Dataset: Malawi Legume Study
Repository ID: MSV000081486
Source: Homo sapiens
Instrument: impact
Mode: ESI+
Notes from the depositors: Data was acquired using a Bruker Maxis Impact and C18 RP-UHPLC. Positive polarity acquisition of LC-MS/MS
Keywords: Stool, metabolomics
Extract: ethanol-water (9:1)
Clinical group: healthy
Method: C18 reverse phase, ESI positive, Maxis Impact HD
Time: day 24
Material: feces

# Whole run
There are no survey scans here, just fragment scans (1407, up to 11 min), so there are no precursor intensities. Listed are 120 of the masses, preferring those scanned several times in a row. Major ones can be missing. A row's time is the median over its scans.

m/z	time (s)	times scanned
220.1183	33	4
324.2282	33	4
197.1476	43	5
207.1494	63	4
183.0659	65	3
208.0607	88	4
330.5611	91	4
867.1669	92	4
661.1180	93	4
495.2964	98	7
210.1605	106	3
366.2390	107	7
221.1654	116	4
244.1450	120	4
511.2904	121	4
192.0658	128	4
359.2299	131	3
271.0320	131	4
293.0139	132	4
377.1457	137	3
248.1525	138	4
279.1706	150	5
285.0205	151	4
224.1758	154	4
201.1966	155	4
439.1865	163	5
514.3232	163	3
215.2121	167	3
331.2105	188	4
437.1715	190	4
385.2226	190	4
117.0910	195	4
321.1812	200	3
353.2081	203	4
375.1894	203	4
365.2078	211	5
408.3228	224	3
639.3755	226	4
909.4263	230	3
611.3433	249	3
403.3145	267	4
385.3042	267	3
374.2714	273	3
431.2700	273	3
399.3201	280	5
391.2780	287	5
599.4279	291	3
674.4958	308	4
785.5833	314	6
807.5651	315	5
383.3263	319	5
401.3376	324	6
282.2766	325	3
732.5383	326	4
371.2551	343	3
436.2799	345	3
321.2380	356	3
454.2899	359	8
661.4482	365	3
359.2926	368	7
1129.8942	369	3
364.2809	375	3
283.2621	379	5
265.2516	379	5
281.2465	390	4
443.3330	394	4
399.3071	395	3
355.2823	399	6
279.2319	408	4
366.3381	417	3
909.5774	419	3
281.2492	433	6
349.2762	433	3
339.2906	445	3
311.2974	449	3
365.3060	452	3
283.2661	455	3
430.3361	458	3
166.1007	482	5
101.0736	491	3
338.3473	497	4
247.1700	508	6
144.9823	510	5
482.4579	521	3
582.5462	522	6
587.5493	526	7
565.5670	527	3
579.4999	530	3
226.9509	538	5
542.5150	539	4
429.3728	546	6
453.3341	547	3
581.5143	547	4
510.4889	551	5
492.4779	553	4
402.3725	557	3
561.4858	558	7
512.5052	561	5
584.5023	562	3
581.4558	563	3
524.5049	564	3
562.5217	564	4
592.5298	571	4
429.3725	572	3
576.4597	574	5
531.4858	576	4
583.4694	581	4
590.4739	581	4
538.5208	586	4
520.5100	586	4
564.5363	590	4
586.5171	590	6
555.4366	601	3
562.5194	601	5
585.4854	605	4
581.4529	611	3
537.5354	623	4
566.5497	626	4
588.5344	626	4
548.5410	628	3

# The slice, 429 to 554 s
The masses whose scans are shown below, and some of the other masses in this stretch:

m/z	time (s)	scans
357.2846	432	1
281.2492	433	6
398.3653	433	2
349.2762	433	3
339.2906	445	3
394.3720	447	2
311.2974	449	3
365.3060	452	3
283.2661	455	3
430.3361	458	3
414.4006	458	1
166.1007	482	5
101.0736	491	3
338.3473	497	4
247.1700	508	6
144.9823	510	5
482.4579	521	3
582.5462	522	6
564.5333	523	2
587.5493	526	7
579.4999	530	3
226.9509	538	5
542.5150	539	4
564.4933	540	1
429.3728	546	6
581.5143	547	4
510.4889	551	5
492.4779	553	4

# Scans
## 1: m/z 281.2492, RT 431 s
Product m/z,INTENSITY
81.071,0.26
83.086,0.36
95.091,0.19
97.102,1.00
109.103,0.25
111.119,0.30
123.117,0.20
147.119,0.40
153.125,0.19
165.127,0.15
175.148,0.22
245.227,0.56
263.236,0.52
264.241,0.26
Ion formula C18H33O2+; adduct and structure open. Class: Fatty Acyls.
Peak formulas, by exact mass: 263.236 = C18H31O+ loss of H2O | 245.227 = C18H29+ loss of 2 H2O | 165.127 = C11H17O+ | 153.125 = C10H17O+ | 123.117 = C9H15+ | 97.102 = C7H13+ | 83.086 = C6H11+

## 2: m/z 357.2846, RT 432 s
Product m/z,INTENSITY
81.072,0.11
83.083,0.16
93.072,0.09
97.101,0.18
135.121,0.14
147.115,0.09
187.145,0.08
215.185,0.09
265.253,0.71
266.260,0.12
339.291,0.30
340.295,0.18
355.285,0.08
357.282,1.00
By mass alone: 97.101 C7H13+.

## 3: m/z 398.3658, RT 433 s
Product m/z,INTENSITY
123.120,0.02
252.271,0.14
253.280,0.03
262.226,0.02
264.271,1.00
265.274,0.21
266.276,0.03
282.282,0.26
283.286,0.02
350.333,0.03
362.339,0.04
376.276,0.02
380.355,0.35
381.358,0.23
Best ion formula, uncertain: C24H48NO3+. This ion alone may not settle the call.

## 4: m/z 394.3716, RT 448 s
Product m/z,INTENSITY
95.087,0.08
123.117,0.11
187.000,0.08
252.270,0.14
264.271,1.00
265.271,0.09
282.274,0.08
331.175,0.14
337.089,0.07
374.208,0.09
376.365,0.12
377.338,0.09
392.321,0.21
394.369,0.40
By mass alone: 123.117 C9H15+.

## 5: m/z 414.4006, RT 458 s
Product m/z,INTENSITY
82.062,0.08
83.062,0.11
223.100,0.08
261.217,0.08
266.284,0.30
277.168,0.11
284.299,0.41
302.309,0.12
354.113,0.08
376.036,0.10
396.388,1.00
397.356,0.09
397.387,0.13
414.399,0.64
Losses from the precursor: H2O to 396.388.

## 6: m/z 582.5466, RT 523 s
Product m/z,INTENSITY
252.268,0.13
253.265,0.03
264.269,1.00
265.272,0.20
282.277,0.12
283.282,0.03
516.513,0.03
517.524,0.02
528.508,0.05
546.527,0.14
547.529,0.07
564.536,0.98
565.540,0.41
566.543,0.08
C36H72NO4+; most likely C36H71NO4 as [M+H]+. No structure assigned.
Peak formulas, by exact mass: 564.536 = C36H70NO3+ loss of H2O | 282.277 = C18H36NO+ | 264.269 = C18H34N+ | 252.268 = C17H34N+

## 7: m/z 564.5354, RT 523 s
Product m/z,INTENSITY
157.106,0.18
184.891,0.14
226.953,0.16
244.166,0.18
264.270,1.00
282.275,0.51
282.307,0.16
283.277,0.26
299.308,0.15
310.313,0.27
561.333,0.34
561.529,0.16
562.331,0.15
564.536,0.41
Fragments are those of a ceramide. Mass fits Cer 18:1;O2/18:1, C36H69NO3, as [M+H]+. Double-bond positions are not determined.

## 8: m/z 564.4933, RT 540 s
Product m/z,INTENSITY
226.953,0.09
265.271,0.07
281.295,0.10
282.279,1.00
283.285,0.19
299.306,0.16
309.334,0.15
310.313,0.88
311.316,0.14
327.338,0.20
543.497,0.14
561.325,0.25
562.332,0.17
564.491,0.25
Best ion formula, uncertain: C33H67NNaO4+. This ion alone may not settle the call.

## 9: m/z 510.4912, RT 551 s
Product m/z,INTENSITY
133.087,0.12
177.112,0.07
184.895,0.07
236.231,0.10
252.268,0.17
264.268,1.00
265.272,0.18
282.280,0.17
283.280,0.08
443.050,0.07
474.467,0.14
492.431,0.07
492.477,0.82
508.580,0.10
Fragments are those of a ceramide. Mass fits Cer 18:1;O2/14:0, C32H63NO3, as [M+H]+. Double-bond positions are not determined.
Peak formulas, by exact mass: 492.477 = C32H62NO2+ loss of H2O | 474.467 = C32H60NO+ loss of 2 H2O | 264.268 = C18H34N+ | 252.268 = C17H34N+

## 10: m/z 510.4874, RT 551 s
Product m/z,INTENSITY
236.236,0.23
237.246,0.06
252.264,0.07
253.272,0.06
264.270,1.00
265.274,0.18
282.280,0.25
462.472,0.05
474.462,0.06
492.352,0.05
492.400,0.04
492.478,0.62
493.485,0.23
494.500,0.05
[M+H]+ of Cer 18:1;O2/14:0, C32H63NO3 (rule-based lipid annotation).
Peak formulas, by exact mass: 492.478 = C32H62NO2+ loss of H2O | 474.462 = C32H60NO+ loss of 2 H2O | 236.236 = C16H30N+

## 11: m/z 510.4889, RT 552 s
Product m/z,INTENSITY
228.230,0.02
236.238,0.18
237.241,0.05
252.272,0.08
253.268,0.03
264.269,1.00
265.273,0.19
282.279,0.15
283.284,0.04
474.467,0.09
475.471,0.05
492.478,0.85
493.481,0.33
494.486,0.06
[M+H]+ of Cer 18:1;O2/14:0, C32H63NO3 (rule-based lipid annotation).
Peak formulas, by exact mass: 492.478 = C32H62NO2+ loss of H2O | 474.467 = C32H60NO+ loss of 2 H2O | 282.279 = C18H36NO+ | 264.269 = C18H34N+ | 236.238 = C16H30N+

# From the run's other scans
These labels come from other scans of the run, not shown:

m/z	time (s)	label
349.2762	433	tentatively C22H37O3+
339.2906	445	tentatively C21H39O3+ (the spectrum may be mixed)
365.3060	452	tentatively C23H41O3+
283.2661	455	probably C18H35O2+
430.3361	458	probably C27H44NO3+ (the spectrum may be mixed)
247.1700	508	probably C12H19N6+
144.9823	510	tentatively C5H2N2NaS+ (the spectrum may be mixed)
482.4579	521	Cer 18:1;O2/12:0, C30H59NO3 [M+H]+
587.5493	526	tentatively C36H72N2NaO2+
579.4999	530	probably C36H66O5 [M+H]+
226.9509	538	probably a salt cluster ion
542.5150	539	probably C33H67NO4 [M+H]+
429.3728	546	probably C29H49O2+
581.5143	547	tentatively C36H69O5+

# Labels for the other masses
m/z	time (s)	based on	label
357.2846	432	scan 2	not assigned
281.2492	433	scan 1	C18H33O2+
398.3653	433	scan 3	tentatively C24H48NO3+
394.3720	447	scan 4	not assigned
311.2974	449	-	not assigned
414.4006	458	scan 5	not assigned
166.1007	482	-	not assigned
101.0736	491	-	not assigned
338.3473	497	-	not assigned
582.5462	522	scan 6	probably C36H71NO4 [M+H]+
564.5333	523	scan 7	Cer 18:1;O2/18:1, C36H69NO3 [M+H]+
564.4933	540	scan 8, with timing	probably [M+Na]+ of the molecule that gives 542.5150 (C33H67NO4)
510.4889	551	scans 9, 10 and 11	Cer 18:1;O2/14:0, C32H63NO3 [M+H]+
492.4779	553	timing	probably [M+H-H2O]+ of the molecule that gives 510.4889 (Cer 18:1;O2/14:0)

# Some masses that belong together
- At 539 s, 2 masses probably come from one molecule, C33H67NO4: 542.5150 [M+H]+ and 564.4933 [M+Na]+.
- At 551 s, 2 masses probably come from one molecule, Cer 18:1;O2/14:0 (C32H63NO3): 510.4889 [M+H]+ and 492.4779 [M+H-H2O]+.